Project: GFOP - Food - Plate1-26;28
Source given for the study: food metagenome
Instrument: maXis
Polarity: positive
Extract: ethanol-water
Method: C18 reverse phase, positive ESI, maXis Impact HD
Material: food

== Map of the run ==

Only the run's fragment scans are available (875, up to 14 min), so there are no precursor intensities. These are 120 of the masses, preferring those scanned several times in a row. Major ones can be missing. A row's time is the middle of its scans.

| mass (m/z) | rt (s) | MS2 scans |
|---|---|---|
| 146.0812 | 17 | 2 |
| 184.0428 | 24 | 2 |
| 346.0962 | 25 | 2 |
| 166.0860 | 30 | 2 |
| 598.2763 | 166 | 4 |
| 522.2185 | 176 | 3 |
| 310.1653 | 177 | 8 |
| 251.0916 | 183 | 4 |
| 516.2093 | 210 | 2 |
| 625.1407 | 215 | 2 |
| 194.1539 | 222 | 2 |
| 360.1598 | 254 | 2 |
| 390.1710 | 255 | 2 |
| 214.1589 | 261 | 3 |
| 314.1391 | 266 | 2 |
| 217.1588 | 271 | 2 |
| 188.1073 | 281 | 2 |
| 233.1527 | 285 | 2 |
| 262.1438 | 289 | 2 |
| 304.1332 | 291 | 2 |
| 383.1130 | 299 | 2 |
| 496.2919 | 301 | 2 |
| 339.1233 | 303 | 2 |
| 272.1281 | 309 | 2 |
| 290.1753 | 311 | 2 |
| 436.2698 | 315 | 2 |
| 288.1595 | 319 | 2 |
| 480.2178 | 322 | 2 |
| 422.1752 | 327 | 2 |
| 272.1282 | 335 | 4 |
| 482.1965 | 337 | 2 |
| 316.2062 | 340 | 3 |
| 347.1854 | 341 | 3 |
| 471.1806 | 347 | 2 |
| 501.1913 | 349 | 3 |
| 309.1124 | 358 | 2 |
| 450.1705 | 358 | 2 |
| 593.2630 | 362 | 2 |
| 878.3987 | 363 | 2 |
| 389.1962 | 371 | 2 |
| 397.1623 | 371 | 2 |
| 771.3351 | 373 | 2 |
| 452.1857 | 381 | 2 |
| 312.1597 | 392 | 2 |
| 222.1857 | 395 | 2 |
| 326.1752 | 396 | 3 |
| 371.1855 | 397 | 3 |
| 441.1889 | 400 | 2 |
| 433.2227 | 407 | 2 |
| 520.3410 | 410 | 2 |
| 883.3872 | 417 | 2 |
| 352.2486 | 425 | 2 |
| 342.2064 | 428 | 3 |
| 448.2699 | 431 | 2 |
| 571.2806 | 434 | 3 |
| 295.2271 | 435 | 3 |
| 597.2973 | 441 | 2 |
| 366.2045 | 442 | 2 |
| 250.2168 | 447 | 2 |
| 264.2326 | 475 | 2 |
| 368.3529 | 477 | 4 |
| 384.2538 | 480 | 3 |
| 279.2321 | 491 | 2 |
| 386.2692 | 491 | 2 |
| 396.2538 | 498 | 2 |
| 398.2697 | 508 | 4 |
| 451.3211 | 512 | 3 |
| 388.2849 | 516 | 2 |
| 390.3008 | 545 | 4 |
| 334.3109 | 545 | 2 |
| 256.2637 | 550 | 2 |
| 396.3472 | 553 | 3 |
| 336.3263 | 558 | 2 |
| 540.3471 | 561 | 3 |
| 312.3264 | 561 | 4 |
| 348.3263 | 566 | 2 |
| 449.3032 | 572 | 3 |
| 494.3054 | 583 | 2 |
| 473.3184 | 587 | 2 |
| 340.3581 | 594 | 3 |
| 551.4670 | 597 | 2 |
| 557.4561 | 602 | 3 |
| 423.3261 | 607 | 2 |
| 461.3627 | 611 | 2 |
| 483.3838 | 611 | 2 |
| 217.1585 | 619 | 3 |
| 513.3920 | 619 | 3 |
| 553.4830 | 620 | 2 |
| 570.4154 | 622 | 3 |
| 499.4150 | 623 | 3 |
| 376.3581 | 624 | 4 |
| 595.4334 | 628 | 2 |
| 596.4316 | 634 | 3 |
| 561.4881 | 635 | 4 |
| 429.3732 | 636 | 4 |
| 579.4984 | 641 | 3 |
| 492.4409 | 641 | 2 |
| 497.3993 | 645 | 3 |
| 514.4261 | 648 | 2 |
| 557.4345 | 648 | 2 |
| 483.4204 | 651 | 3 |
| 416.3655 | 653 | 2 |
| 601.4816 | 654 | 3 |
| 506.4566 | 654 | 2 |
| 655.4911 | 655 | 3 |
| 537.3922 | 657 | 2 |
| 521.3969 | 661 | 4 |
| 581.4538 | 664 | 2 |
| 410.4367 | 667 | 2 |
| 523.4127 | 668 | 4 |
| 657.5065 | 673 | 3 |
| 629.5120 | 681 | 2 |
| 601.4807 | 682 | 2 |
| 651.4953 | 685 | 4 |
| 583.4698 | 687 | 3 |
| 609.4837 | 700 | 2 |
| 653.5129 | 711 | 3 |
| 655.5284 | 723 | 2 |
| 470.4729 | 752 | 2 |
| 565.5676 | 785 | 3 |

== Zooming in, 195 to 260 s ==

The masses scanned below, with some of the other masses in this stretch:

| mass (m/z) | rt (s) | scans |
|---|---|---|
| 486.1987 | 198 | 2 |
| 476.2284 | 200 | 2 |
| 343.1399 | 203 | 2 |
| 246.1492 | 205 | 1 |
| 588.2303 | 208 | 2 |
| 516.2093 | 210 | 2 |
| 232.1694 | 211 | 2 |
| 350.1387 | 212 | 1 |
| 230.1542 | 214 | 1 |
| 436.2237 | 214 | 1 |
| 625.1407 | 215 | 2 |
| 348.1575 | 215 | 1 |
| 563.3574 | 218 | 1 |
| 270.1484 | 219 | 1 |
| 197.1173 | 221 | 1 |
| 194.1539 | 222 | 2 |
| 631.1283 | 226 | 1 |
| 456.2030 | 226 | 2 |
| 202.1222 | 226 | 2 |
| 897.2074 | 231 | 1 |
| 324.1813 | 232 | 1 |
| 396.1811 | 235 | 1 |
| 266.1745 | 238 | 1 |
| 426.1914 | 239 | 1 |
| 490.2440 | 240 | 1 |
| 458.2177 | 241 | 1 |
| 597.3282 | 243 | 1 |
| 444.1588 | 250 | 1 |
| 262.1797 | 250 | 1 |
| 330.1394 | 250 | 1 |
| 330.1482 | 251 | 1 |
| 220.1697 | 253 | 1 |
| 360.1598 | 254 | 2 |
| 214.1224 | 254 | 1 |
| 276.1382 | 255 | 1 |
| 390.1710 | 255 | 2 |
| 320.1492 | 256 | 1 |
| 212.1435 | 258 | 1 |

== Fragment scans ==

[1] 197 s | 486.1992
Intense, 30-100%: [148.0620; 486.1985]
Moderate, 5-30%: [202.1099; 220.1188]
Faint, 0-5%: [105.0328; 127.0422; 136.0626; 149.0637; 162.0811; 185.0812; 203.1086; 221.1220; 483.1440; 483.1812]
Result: C23H28N5O7+; most likely C23H27N5O7 as [M+H]+. No structure assigned.
Chance of each structure for C23H27N5O7 [M+H]+:
CC(=CCNc1ncnc2nc[nH]c12)COC1OC(COC(=O)c2ccccc2)C(O)C(O)C1O (in silico) 0.15
CC(=CCNc1ncnc2nc[nH]c12)COC1OC(CO)C(O)C(O)C1OC(=O)c1ccccc1 (in silico) 0.04
none of these 0.81
Fragment ions:
105.0328 C7H5O+
136.0626 C5H6N5+
148.0620 C6H6N5+
202.1099 C12H14N2O+•
486.1985 precursor

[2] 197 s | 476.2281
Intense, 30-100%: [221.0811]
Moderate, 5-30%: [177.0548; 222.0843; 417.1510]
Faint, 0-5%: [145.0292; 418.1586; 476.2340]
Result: Best ion formula, uncertain: C25H34NO8+.
Fragment ions:
177.0548 C10H9O3+
221.0811 C12H13O4+

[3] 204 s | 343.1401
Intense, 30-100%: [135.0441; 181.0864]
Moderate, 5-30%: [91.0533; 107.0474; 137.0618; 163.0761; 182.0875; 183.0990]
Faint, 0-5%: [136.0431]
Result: Precursor loses C6H10O5 to 181.0864, C6H12O6 to 163.0761.

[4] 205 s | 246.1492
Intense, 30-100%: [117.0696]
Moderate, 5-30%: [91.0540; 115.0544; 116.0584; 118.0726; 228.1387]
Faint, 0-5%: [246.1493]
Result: The ion is C15H20NO2+.
Fragment ions:
91.0540 C7H7+
115.0544 C9H7+
117.0696 C9H9+
228.1387 C15H18NO+ (loss of H2O)
246.1493 precursor

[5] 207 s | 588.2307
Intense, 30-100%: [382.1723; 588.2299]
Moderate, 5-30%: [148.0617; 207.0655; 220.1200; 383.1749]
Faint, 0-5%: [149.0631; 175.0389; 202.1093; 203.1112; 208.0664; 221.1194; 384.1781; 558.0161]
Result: Best ion formula, uncertain: C27H34N5O10+.
Chance of each structure for C27H33N5O10 [M+H]+:
COc1cc(C=CC(=O)OCC2OC(OCC(C)=CCNc3ncnc4nc[nH]c34)C(O)C(O)C2O)cc(OC)c1O (in silico) 0.10
none of these 0.90
Fragment ions:
148.0617 C6H6N5+
175.0389 C10H7O3+
202.1093 C10H12N5+
220.1200 C10H14N5O+
382.1723 C16H24N5O6+
588.2299 precursor

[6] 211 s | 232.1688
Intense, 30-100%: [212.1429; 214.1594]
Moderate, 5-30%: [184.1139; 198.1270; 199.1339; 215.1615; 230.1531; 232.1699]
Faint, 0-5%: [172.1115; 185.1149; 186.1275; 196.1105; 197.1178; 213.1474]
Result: C15H22NO+; most likely C15H21NO as [M+H]+. No structure assigned.
Fragment ions:
198.1270 C14H16N+
214.1594 C15H20N+ (loss of H2O)
232.1699 precursor

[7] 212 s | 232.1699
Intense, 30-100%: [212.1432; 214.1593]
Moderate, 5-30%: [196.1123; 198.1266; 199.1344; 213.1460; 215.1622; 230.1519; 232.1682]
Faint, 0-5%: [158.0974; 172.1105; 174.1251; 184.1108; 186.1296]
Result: C15H22NO+; most likely C15H21NO as [M+H]+. No structure assigned.

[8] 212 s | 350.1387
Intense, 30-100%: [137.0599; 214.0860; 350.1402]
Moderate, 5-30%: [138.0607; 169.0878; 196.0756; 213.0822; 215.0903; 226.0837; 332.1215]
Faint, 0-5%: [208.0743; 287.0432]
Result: Best ion formula, uncertain: C21H20NO4+.
Fragment ions:
137.0599 C8H9O2+
196.0756 C13H10NO+
214.0860 C13H12NO2+
350.1402 precursor

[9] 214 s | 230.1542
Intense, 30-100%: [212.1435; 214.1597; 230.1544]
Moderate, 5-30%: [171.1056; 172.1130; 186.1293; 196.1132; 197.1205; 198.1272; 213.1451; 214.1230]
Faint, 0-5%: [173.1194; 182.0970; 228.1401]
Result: The ion is C15H20NO+.
Fragment ions:
172.1130 C12H14N+ (loss of C3H6O)
182.0970 C13H12N+
198.1272 C14H16N+ (loss of CH4O)
212.1435 C15H18N+ (loss of H2O)
214.1230 C14H16NO+ (loss of CH4)
230.1544 precursor

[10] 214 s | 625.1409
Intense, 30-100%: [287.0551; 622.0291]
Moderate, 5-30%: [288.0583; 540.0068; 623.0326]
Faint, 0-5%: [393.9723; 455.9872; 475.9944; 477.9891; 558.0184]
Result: C27H29O17+; most likely C27H28O17 as [M+H]+. No structure assigned. Some main peaks are unassigned, so the spectrum may be mixed.

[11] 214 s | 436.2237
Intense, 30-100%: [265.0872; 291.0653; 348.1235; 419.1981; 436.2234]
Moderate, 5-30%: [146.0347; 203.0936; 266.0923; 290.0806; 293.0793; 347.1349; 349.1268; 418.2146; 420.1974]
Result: C25H30N3O4+; most likely C25H29N3O4 as [M+H]+. No structure assigned.
Chance of each structure for C25H29N3O4 [M+H]+:
Cadabicine, O=C1C=Cc2ccc(O)c(c2)Oc2ccc(cc2)C=CC(=O)NCCCNCCCCN1 0.28
O=C1C=Cc2ccc(cc2)Oc2cc(ccc2O)C=CC(=O)NCCCNCCCCN1 (in silico) 0.08
none of these 0.64
Fragment ions:
146.0347 C7H4N3O+
203.0936 C12H13NO2+•
290.0806 C18H12NO3+
291.0653 C18H11O4+
348.1235 C21H18NO4+ (loss of C4H12N2)
436.2234 precursor

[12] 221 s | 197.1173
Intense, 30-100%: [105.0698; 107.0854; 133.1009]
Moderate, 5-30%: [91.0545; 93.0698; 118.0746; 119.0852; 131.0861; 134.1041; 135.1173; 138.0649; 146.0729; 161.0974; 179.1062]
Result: Level 3: C11H16O3 | [M+H]+ | Loliolide or isomer | CC1(C)CC(O)CC2(C)OC(=O)C=C12.
Fragment ions:
91.0545 C7H7+
93.0698 C7H9+
105.0698 C8H9+ (loss of C3H8O3)
107.0854 C8H11+ (loss of C3H6O3)
119.0852 C9H11+ (loss of C2H6O3)
131.0861 C10H11+
133.1009 C10H13+ (loss of CH2O2 + H2O)
135.1173 C10H15+ (loss of CH2O3)
179.1062 C11H15O2+ (loss of H2O)

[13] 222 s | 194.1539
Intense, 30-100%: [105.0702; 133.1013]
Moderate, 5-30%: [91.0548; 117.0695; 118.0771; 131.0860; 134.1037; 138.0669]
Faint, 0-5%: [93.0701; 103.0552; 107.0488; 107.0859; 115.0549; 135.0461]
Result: The ion is C12H20NO+. Likely class: Prenol lipids.
Fragment ions:
91.0548 C7H7+
105.0702 C8H9+ (loss of C4H11NO)
107.0488 C7H7O+ (loss of C5H13N)
117.0695 C9H9+
118.0771 C9H10+•
131.0860 C10H11+
133.1013 C10H13+ (loss of C2H7NO)

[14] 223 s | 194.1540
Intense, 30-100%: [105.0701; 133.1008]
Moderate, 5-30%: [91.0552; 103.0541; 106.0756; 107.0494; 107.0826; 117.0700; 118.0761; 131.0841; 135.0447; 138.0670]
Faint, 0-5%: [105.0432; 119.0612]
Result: Best ion formula, uncertain: C12H20NO+. The call may need more than this one scan.
Fragment ions:
91.0552 C7H7+
103.0541 C8H7+
105.0701 C8H9+ (loss of C4H11NO)
107.0494 C7H7O+ (loss of C5H13N)
117.0700 C9H9+
133.1008 C10H13+ (loss of C2H7NO)

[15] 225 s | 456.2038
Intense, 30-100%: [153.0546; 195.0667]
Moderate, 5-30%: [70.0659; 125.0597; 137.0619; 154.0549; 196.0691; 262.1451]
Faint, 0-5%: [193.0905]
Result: Small ions: 153.0546 C8H9O3+, 125.0597 C7H9O2+.

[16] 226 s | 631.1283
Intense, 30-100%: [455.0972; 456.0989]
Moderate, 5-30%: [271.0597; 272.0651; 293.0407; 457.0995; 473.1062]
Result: C27H28NaO16+; most likely C27H28O16 as [M+Na]+. No structure assigned.
Fragment ions:
271.0597 C15H11O5+
455.0972 C23H19O10+

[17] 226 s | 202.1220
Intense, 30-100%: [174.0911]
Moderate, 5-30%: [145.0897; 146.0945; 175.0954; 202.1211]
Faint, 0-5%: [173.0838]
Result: Tentatively 6-ethoxy-2,4-dimethylquinoline, CCOc1ccc2nc(C)cc(C)c2c1 or a related isomer (C13H15NO, [M+H]+).
Chance of each structure for C13H15NO [M+H]+:
6-ethoxy-2,4-dimethylquinoline, CCOc1ccc2nc(C)cc(C)c2c1 0.47
none of these 0.53
Fragment ions:
174.0911 C11H12NO+ (loss of C2H4)
202.1211 precursor

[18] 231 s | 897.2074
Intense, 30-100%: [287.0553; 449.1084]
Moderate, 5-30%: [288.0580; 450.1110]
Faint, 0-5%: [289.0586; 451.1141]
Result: The ion is C42H41O22+. Likely class: Flavonoids.
Fragment ions:
287.0553 C15H11O6+
449.1084 C21H21O11+

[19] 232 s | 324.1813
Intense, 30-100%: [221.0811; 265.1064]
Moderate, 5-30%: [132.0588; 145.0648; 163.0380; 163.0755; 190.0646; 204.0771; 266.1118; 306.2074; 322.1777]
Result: C17H26NO5+; most likely C17H26NO5 as [M]+. No structure assigned. Likely class: Cinnamic acids and derivatives.
Chance of each structure for C17H26NO5 [M]+:
COc1cc(C=CC(=O)OCC[N+](C)(C)C)cc(OC)c1OC (in silico) 0.18
none of these 0.82
Fragment ions:
145.0648 C10H9O+
163.0380 C9H7O3+
163.0755 C10H11O2+
221.0811 C12H13O4+
265.1064 C14H17O5+ (loss of C3H9N)

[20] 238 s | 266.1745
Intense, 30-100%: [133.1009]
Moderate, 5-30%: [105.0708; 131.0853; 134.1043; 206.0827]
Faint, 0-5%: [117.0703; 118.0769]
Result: Small ions: 133.1009 C10H13+, 131.0853 C10H11+. Tentative formulas, best first: C15H24NO3+, score 0.20.

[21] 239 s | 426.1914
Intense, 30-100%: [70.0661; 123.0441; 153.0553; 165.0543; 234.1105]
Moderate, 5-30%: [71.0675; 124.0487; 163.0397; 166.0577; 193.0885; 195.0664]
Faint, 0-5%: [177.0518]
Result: Best ion formula, uncertain: C24H28NO6+.
Fragment ions:
123.0441 C7H7O2+
153.0553 C8H9O3+
163.0397 C9H7O3+
165.0543 C9H9O3+

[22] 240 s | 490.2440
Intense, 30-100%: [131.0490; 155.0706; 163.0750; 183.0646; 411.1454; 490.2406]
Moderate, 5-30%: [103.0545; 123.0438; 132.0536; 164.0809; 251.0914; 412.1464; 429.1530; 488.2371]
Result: Small ions: 155.0706 C8H11O3+, 123.0438 C7H7O2+, 103.0545 C8H7+.

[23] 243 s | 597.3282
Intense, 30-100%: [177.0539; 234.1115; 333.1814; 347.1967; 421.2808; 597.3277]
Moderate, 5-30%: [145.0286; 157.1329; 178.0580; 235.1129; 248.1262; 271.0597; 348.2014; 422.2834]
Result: C32H45N4O7+; most likely C32H44N4O7 as [M+H]+. No structure assigned.
Chance of each structure for C32H44N4O7 [M+H]+:
COc1cc(C=CC(=O)NCCCNCCCCN(CCCNC(C)=O)C(=O)C=Cc2ccc(O)c(OC)c2)ccc1O (in silico) 0.07
COc1cc(C=CC(=O)NCCCNCCCCN(CCCNC(=O)C=Cc2ccc(O)c(OC)c2)C(C)=O)ccc1O (in silico) 0.05
none of these 0.88
Fragment ions:
145.0286 C9H5O2+
157.1329 C8H17N2O+
177.0539 C10H9O3+
234.1115 C13H16NO3+
271.0597 C15H11O5+
333.1814 C18H25N2O4+
347.1967 C19H27N2O4+
421.2808 C22H37N4O4+
597.3277 precursor

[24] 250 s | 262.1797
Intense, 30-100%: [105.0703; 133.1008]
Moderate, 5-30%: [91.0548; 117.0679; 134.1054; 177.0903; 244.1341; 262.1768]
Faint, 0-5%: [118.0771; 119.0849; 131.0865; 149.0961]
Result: The ion is C16H24NO2+. Likely class: Prenol lipids.
Fragment ions:
91.0548 C7H7+
105.0703 C8H9+
119.0849 C9H11+
133.1008 C10H13+
149.0961 C10H13O+
177.0903 C11H13O2+ (loss of C5H11N)

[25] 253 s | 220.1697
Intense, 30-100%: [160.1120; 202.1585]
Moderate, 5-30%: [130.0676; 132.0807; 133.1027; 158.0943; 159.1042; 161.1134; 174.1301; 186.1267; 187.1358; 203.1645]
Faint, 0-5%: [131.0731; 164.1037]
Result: C14H22NO+; most likely C14H21NO as [M+H]+. No structure assigned.
Fragment ions:
132.0807 C9H10N+ (loss of C5H12O)
159.1042 C11H13N+•
160.1120 C11H14N+ (loss of C3H8O)
186.1267 C13H16N+
202.1585 C14H20N+ (loss of H2O)

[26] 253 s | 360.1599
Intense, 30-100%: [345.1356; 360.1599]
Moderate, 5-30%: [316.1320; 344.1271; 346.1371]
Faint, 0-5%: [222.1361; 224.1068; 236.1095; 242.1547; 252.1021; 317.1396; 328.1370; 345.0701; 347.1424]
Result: Best ion formula, uncertain: C23H22NO3+.
Fragment ions:
252.1021 C16H14NO2+
316.1320 C21H18NO2+ (loss of C2H4O)
344.1271 C22H18NO3+ (loss of CH4)
345.1356 C22H19NO3+•
360.1599 precursor

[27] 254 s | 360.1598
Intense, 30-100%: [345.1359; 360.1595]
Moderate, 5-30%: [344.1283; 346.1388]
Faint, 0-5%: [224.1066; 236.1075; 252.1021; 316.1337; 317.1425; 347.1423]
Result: Best ion formula, uncertain: C23H22NO3+.
Fragment ions:
236.1075 C16H14NO+
344.1283 C22H18NO3+ (loss of CH4)
345.1359 C22H19NO3+•
360.1595 precursor

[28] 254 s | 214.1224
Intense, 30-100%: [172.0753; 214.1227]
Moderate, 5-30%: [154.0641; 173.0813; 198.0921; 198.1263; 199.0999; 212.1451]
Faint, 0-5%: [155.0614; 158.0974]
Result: C14H16NO+; most likely C14H15NO as [M+H]+. No structure assigned.
Fragment ions:
154.0641 C11H8N+ (loss of C3H8O)
172.0753 C11H10NO+ (loss of C3H6)
198.0921 C13H12NO+ (loss of CH4)
214.1227 precursor

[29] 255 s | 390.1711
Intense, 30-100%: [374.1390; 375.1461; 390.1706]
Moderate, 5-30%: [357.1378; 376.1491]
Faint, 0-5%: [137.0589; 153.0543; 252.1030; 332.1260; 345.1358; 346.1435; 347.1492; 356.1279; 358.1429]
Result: Small ions: 153.0543 C8H9O3+. Tentative formulas, best first: C24H24NO4+, score 0.15.

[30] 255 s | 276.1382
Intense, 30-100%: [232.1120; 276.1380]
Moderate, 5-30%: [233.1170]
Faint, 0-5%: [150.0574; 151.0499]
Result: Best ion formula, uncertain: C19H18NO+.
Fragment ions:
232.1120 C17H14N+ (loss of C2H4O)
276.1380 precursor

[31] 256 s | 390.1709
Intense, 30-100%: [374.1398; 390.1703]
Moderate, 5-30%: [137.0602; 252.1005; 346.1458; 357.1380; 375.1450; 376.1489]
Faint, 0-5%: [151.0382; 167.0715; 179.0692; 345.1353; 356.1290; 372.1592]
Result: Precursor loses H2O to 372.1592. Tentative formulas, best first: C24H24NO4+, score 0.87. Assuming C24H24NO4+: fragments: 374.1398 C23H20NO4+, 372.1592 C24H22NO3+, 356.1290 C23H18NO3+, 151.0382 C8H7O3+, 137.0602 C8H9O2+.

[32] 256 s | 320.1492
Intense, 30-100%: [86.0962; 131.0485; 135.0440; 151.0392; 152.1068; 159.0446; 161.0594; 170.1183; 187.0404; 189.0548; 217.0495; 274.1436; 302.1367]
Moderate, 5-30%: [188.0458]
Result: Tentatively O=C(C=CC(O)C(O)c1ccc2c(c1)OCO2)N1CCCCC1 (C17H21NO5, [M+H]+). Likely class: Benzodioxoles.
Chance of each structure for C17H21NO5 [M+H]+:
O=C(C=CC(O)C(O)c1ccc2c(c1)OCO2)N1CCCCC1 0.56
O=C(C(O)C(O)C=Cc1ccc2c(c1)OCO2)N1CCCCC1 0.08
none of these 0.36
Fragment ions:
86.0962 C5H12N+
131.0485 C9H7O+
135.0440 C8H7O2+
151.0392 C8H7O3+
152.1068 C9H14NO+
159.0446 C10H7O2+
161.0594 C10H9O2+
170.1183 C9H16NO2+
188.0458 C11H8O3+•
189.0548 C11H9O3+
217.0495 C12H9O4+
274.1436 C16H20NO3+ (loss of CH2O2)

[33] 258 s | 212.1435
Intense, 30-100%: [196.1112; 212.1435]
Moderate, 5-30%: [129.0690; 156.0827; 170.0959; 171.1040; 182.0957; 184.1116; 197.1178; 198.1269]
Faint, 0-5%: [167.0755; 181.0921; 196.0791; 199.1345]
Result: C15H18N+; most likely C15H17N as [M+H]+. No structure assigned.
Fragment ions:
129.0690 C10H9+ (loss of C5H9N)
170.0959 C12H12N+ (loss of C3H6)
171.1040 C12H13N+•
182.0957 C13H12N+ (loss of C2H6)
184.1116 C13H14N+ (loss of C2H4)
196.1112 C14H14N+ (loss of CH4)
198.1269 C14H16N+ (loss of CH2)
212.1435 precursor

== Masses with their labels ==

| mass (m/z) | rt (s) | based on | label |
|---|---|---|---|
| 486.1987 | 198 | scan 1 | probably C23H27N5O7 [M+H]+ |
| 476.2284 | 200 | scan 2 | tentatively C25H34NO8+ |
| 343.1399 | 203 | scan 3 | not assigned |
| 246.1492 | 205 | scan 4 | C15H20NO2+ |
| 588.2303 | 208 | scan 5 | tentatively C27H34N5O10+ |
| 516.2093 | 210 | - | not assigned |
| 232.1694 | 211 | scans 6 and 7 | probably C15H21NO [M+H]+ |
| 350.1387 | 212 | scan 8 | tentatively C21H20NO4+ |
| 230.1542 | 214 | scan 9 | C15H20NO+ |
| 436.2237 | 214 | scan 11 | probably C25H29N3O4 [M+H]+ |
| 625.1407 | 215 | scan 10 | probably C27H28O17 [M+H]+ (the spectrum may be mixed) |
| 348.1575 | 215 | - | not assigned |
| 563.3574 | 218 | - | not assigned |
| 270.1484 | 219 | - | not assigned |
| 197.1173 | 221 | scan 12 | tentatively Loliolide or an isomer, C11H16O3 [M+H]+ |
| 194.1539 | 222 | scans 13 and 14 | C12H20NO+ |
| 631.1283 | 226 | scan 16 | probably C27H28O16 [M+Na]+ |
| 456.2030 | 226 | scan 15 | not assigned |
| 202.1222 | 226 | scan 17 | tentatively 6-ethoxy-2,4-dimethylquinoline or an isomer, C13H15NO [M+H]+ |
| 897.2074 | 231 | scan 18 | C42H41O22+ |
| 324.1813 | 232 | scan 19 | probably C17H26NO5 [M]+ |
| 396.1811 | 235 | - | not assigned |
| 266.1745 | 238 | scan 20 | not assigned |
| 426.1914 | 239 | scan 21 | tentatively C24H28NO6+ |
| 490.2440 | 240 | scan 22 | not assigned |
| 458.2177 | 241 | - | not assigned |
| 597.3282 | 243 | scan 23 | probably C32H44N4O7 [M+H]+ |
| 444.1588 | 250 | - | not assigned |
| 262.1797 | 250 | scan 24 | C16H24NO2+ |
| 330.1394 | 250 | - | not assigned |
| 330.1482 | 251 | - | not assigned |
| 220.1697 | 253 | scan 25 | probably C14H21NO [M+H]+ |
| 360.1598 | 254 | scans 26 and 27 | tentatively C23H22NO3+ |
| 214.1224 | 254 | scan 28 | probably C14H15NO [M+H]+ |
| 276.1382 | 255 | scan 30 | tentatively C19H18NO+ |
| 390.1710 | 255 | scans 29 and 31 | not assigned |
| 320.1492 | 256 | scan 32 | tentatively O=C(C=CC(O)C(O)c1ccc2c(c1)OCO2)N1CCCCC1, C17H21NO5 [M+H]+ |
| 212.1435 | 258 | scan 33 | probably C15H17N [M+H]+ |